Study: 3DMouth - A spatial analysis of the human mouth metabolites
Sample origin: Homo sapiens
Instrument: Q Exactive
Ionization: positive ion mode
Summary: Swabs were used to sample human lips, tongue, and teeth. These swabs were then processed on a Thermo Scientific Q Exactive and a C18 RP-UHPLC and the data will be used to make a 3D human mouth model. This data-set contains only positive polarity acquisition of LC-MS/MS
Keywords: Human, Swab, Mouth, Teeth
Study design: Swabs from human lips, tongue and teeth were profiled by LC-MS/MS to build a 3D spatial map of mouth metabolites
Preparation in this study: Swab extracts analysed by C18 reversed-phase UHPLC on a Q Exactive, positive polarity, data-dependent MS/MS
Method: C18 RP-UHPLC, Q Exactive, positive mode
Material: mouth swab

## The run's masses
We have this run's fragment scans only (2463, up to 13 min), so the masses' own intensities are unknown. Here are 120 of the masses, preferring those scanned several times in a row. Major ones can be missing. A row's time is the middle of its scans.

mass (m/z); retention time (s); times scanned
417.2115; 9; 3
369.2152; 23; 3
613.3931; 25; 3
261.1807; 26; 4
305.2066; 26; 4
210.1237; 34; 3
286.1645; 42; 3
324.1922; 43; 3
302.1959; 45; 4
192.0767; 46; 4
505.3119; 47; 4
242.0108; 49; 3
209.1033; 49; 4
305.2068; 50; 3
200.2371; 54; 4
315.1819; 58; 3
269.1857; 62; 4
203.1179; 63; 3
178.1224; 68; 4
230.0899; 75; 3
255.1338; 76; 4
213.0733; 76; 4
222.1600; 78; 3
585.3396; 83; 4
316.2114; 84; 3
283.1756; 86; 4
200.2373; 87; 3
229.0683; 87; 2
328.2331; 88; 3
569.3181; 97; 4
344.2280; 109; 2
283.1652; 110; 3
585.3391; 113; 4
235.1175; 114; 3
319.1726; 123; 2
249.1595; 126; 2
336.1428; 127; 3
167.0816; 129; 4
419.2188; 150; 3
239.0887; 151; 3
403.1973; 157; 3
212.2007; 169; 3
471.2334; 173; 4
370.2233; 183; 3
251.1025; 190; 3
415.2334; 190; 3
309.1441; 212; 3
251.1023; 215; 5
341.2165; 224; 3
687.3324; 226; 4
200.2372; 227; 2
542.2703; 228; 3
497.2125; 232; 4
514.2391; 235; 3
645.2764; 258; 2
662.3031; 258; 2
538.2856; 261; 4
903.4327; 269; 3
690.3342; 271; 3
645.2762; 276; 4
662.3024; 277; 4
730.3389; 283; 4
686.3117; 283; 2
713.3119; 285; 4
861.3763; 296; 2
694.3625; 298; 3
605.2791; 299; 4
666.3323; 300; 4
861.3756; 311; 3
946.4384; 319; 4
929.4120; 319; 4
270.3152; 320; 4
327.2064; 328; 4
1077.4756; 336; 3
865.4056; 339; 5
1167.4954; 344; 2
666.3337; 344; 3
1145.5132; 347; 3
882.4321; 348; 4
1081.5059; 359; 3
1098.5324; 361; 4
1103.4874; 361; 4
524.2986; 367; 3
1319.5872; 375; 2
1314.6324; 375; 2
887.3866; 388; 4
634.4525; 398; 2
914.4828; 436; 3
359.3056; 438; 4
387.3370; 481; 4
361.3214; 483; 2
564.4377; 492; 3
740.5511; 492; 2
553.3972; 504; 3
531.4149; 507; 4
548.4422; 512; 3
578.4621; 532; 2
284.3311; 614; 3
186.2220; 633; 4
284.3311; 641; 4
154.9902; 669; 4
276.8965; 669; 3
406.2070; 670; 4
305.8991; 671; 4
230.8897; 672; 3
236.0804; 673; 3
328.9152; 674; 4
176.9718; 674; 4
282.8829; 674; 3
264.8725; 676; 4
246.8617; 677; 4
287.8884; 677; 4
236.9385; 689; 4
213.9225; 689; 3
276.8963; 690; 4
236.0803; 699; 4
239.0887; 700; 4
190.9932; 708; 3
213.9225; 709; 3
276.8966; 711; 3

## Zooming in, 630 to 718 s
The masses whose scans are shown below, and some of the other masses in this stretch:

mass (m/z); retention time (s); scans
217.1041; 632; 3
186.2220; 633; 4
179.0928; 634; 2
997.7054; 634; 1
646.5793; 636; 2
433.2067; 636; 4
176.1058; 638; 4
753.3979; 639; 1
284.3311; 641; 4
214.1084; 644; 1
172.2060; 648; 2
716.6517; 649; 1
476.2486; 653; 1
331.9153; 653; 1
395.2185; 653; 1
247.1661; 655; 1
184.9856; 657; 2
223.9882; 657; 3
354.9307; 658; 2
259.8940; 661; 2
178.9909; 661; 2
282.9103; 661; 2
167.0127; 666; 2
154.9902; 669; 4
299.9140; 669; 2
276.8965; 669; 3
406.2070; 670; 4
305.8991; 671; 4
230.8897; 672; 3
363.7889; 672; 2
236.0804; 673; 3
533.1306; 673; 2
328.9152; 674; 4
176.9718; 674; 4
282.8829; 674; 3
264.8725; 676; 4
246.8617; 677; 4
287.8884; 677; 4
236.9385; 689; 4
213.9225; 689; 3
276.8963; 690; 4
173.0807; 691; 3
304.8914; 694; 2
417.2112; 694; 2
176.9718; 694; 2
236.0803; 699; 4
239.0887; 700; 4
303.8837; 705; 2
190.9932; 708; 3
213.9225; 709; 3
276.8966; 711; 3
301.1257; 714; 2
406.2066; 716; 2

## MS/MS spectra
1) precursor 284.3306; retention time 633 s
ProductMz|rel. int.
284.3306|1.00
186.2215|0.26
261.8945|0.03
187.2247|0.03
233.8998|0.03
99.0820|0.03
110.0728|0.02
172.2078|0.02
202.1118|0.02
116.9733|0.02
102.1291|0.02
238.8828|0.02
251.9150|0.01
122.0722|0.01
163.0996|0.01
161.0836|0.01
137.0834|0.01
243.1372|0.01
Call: Tentative composition C19H42N+. A better scan would help confirm this.
Peak assignments: m/z 284.3306 C19H42N+ precursor; m/z 186.2215 C12H28N+ (C7H14 lost); m/z 172.2078 C11H26N+ (C8H16 lost); m/z 102.1291 C6H16N+ (C13H26 lost)

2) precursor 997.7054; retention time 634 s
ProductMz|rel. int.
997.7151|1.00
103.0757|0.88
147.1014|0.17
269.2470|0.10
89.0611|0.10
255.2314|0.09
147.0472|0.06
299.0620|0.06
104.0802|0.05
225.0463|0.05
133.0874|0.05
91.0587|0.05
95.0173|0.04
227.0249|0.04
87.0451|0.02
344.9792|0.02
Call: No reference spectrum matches. No formula scored well. By mass alone: 133.0874 C6H13O3+, 89.0611 C4H9O2+.

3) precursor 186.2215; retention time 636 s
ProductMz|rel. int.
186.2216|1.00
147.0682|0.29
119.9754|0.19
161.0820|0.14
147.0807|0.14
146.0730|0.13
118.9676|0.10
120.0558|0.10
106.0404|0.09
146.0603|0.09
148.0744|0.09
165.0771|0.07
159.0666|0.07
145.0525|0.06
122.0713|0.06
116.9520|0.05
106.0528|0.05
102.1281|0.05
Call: Tentative composition C12H28N+. Possibly formed in the source. Some main peaks are unassigned, so the spectrum may be mixed.

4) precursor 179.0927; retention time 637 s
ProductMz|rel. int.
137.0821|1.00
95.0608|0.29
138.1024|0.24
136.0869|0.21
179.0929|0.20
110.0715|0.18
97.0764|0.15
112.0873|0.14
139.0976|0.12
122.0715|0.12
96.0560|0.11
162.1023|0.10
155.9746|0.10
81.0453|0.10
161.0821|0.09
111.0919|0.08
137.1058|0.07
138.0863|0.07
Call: C8H11N4O+; most likely C8H10N4O as [M+H]+. No structure assigned.
Peak assignments: m/z 179.0929 C8H11N4O+ precursor; m/z 161.0821 C8H9N4+ (H2O lost); m/z 137.0821 C6H9N4+ (C2H2O lost); m/z 136.0869 C7H10N3+ (HNCO lost); m/z 122.0715 C6H8N3+ (C2H3NO lost); m/z 112.0873 C5H10N3+ (C3HNO lost); m/z 111.0919 C6H11N2+ (C2N2O lost); m/z 110.0715 C5H8N3+ (C3H3NO lost); m/z 97.0764 C5H9N2+ (C3H2N2O lost); m/z 96.0560 C4H6N3+ (C4H5NO lost); m/z 95.0608 C5H7N2+ (C3H4N2O lost); m/z 81.0453 C4H5N2+ (C4H6N2O lost)

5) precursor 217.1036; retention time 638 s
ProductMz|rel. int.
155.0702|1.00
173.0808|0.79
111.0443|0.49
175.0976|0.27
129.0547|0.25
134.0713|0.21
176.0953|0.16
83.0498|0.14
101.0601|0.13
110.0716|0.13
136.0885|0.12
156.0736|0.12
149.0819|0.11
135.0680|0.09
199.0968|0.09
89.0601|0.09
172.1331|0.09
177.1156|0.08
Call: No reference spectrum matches. No formula scored well. By mass alone: 89.0601 C4H9O2+.

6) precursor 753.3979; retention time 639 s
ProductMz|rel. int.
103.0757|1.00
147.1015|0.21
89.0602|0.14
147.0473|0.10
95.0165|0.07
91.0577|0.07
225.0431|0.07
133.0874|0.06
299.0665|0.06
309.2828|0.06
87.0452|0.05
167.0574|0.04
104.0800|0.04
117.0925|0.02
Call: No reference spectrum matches. No formula scored well. By mass alone: 133.0874 C6H13O3+, 89.0602 C4H9O2+.

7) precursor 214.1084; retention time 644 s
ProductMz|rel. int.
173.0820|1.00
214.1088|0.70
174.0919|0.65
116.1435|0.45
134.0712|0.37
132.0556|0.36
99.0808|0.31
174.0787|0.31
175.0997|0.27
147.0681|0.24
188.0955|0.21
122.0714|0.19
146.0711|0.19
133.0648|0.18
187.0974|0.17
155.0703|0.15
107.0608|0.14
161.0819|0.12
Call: Ion formula C11H12N5+; adduct and structure open. A better scan would help confirm this.
Peak assignments: m/z 214.1088 C11H12N5+ precursor; m/z 187.0974 C10H11N4+ (HCN lost); m/z 175.0997 C9H11N4+ (C2HN lost); m/z 174.0919 C9H10N4+•; m/z 174.0787 C8H8N5+ (C3H4 lost); m/z 161.0819 C8H9N4+ (C3H3N lost); m/z 147.0681 C7H7N4+ (C4H5N lost); m/z 146.0711 C8H8N3+ (C3H4N2 lost); m/z 134.0712 C7H8N3+ (C4H4N2 lost); m/z 133.0648 C7H7N3+•; m/z 132.0556 C7H6N3+ (C4H6N2 lost); m/z 122.0714 C6H8N3+ (C5H4N2 lost); m/z 107.0608 C6H7N2+ (C5H5N3 lost)

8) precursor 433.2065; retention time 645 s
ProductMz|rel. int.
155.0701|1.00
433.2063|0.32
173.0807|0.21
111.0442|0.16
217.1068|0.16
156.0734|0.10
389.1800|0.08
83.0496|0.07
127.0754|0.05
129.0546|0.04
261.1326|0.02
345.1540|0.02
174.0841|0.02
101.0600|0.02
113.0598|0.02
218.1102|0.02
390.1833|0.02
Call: Tentatively 1,4,7,14,17,20-hexaoxacyclohexacosane-8,13,21,26-tetrone, O=C1CCCCC(=O)OCCOCCOC(=O)CCCCC(=O)OCCOCCO1 (C20H32O10, [M+H]+).
Structure candidates for C20H32O10 [M+H]+, most likely first: 1,4,7,14,17,20-hexaoxacyclohexacosane-8,13,21,26-tetrone, O=C1CCCCC(=O)OCCOCCOC(=O)CCCCC(=O)OCCOCCO1: 0.67; other: 0.33
Peak assignments: m/z 433.2063 C20H33O10+ precursor; m/z 389.1800 C18H29O9+ (C2H4O lost); m/z 217.1068 C10H17O5+; m/z 129.0546 C6H9O3+; m/z 127.0754 C7H11O2+; m/z 111.0442 C6H7O2+; m/z 83.0496 C5H7O+

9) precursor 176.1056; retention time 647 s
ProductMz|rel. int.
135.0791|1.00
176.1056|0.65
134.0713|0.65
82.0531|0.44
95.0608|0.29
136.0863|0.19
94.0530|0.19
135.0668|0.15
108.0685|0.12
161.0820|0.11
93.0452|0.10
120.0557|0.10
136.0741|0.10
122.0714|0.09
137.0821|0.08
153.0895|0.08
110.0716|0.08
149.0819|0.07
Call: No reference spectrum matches. No formula scored well. By mass alone: 134.0713 C7H8N3+, 122.0714 C6H8N3+, 120.0557 C6H6N3+.

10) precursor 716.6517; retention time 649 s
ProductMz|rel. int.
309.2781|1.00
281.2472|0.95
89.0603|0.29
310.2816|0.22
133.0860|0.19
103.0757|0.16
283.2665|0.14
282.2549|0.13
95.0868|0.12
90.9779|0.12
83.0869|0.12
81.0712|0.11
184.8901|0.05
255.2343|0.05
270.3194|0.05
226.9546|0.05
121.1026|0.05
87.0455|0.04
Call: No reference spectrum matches. No formula scored well. By mass alone: 95.0868 C7H11+, 89.0603 C4H9O2+, 83.0869 C6H11+, 81.0712 C6H9+.

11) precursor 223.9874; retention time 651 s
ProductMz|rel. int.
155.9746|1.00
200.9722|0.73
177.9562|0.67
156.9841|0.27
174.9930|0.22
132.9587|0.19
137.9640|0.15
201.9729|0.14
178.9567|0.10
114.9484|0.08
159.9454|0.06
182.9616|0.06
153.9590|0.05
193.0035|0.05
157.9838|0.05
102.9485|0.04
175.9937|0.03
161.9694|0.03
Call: Likely inorganic or metal-containing ion.

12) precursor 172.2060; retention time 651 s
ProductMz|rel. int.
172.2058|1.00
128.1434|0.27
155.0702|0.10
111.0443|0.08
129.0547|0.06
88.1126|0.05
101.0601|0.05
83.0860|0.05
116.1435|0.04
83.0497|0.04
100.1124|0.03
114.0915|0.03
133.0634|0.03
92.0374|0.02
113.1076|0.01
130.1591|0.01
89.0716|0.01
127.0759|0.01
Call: C11H26N+; most likely C11H25N as [M+H]+. No structure assigned. A better scan would help confirm this.
Peak assignments: m/z 172.2058 C11H26N+ precursor; m/z 128.1434 C8H18N+ (C3H8 lost); m/z 116.1435 C7H18N+ (C4H8 lost); m/z 100.1124 C6H14N+ (C5H12 lost); m/z 88.1126 C5H14N+ (C6H12 lost); m/z 83.0860 C6H11+

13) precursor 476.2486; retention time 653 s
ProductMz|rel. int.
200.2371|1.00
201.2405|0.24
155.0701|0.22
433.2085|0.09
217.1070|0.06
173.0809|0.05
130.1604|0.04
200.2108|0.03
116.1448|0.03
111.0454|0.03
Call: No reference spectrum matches. Formula candidates: C20H39NNaO10+, score 0.19; C26H38NO5S+, score 0.12.

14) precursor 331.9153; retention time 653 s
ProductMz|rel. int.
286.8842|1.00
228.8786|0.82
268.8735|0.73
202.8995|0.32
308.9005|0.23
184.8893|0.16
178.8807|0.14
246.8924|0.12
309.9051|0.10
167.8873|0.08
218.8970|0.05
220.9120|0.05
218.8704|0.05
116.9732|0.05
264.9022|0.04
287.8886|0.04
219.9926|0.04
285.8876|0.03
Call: Likely inorganic or metal-containing ion.

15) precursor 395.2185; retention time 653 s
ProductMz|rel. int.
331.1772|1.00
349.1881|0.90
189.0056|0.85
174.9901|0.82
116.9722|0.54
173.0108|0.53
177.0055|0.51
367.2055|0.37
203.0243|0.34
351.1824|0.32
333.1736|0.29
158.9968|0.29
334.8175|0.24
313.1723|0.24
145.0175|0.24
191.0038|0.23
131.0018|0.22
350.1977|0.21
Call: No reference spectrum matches. No formula scored well. Precursor loses CH3NO to 350.1977.

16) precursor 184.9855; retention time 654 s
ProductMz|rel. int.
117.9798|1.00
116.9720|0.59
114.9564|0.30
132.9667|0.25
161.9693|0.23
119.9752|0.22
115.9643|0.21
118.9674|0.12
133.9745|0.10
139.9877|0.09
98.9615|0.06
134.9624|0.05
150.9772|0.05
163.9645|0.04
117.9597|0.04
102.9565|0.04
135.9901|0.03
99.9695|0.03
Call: Likely inorganic or metal-containing ion.

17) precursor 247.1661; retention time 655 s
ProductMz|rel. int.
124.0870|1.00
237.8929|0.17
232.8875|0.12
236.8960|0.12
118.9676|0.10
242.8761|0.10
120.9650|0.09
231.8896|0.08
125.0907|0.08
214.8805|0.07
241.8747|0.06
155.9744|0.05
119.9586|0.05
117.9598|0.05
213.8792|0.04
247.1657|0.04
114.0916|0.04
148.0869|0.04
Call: Ion formula C12H19N6+; adduct and structure open.
Peak assignments: m/z 247.1657 C12H19N6+ precursor; m/z 124.0870 C6H10N3+ (C6H9N3 lost)

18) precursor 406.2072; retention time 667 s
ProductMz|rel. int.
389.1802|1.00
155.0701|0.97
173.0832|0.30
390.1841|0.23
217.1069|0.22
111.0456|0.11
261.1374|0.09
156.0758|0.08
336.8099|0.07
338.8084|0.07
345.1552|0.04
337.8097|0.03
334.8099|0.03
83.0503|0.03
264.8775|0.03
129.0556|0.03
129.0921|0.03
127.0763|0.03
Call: Ion formula C18H32NO9+; adduct and structure open. Likely class: Carboxylic acids and derivatives.
Peak assignments: m/z 389.1802 C18H29O9+ (NH3 lost); m/z 217.1069 C10H17O5+ (C8H15NO4 lost); m/z 111.0456 C6H7O2+

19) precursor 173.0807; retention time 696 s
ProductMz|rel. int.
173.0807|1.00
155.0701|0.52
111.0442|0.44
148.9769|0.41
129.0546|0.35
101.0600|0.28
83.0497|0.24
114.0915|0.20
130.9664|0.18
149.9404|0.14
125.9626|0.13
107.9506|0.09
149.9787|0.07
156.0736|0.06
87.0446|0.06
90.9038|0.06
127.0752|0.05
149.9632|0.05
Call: Ion formula C8H13O4+; adduct and structure open. Possibly formed in the source.
Peak assignments: m/z 129.0546 C6H9O3+ (C2H4O lost); m/z 127.0752 C7H11O2+ (CH2O2 lost); m/z 111.0442 C6H7O2+ (C2H6O2 lost); m/z 101.0600 C5H9O2+ (C3H4O2 lost); m/z 87.0446 C4H7O2+ (C4H6O2 lost); m/z 83.0497 C5H7O+ (C3H6O3 lost)

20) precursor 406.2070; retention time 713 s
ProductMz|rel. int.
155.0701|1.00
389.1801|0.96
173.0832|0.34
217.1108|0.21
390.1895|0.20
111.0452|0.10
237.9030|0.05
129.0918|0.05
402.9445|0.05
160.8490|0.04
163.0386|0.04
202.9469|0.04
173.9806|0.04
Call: Ion formula C18H32NO9+; adduct and structure open.
Peak assignments: m/z 390.1895 C18H30O9+•; m/z 389.1801 C18H29O9+ (NH3 lost); m/z 217.1108 C13H15NO2+•; m/z 163.0386 C9H7O3+; m/z 129.0918 C7H13O2+; m/z 111.0452 C6H7O2+

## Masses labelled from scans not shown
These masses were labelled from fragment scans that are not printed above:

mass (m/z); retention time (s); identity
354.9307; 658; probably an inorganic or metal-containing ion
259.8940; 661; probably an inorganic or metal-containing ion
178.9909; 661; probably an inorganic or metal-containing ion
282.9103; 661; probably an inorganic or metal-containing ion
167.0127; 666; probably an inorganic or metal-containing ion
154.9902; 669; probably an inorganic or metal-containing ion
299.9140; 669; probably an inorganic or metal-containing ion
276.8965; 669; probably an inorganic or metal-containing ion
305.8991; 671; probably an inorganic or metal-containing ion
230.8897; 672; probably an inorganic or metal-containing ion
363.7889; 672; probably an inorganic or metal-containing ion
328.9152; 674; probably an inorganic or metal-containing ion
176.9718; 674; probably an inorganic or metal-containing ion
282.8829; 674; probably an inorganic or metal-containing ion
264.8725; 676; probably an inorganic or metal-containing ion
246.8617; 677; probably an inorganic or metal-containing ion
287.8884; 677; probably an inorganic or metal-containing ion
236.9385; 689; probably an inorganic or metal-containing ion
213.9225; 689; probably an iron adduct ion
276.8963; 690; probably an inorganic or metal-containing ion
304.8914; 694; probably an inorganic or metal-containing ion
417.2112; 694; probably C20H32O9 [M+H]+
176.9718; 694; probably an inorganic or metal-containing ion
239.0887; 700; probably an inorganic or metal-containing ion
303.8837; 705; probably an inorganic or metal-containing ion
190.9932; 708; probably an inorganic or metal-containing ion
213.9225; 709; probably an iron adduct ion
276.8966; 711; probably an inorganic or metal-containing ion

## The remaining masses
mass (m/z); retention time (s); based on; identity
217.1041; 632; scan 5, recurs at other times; no label (perhaps background, or a peak's tail)
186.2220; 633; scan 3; tentatively C12H28N+ (the spectrum may be mixed)
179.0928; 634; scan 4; probably C8H10N4O [M+H]+
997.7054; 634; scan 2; no label
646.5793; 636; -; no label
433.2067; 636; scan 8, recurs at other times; tentatively 1,4,7,14,17,20-hexaoxacyclohexacosane-8,13,21,26-tetrone, C20H32O10 [M+H]+, usually a lab contaminant (perhaps background, or a peak's tail)
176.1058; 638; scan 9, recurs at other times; no label (perhaps background, or a peak's tail)
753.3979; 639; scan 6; no label
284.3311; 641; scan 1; tentatively C19H42N+
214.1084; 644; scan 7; probably C11H12N5+
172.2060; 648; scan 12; probably C11H25N [M+H]+
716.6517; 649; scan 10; no label
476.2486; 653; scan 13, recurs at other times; no label (perhaps background, or a peak's tail)
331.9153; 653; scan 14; probably an inorganic or metal-containing ion
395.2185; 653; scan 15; no label
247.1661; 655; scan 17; C12H19N6+
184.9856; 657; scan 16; probably an inorganic or metal-containing ion
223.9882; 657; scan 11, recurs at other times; probably an inorganic or metal-containing ion (perhaps background, or a peak's tail)
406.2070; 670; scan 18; C18H32NO9+
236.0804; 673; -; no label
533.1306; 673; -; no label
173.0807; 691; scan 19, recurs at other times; C8H13O4+ (perhaps background, or a peak's tail)
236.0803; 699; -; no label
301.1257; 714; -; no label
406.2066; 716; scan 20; C18H32NO9+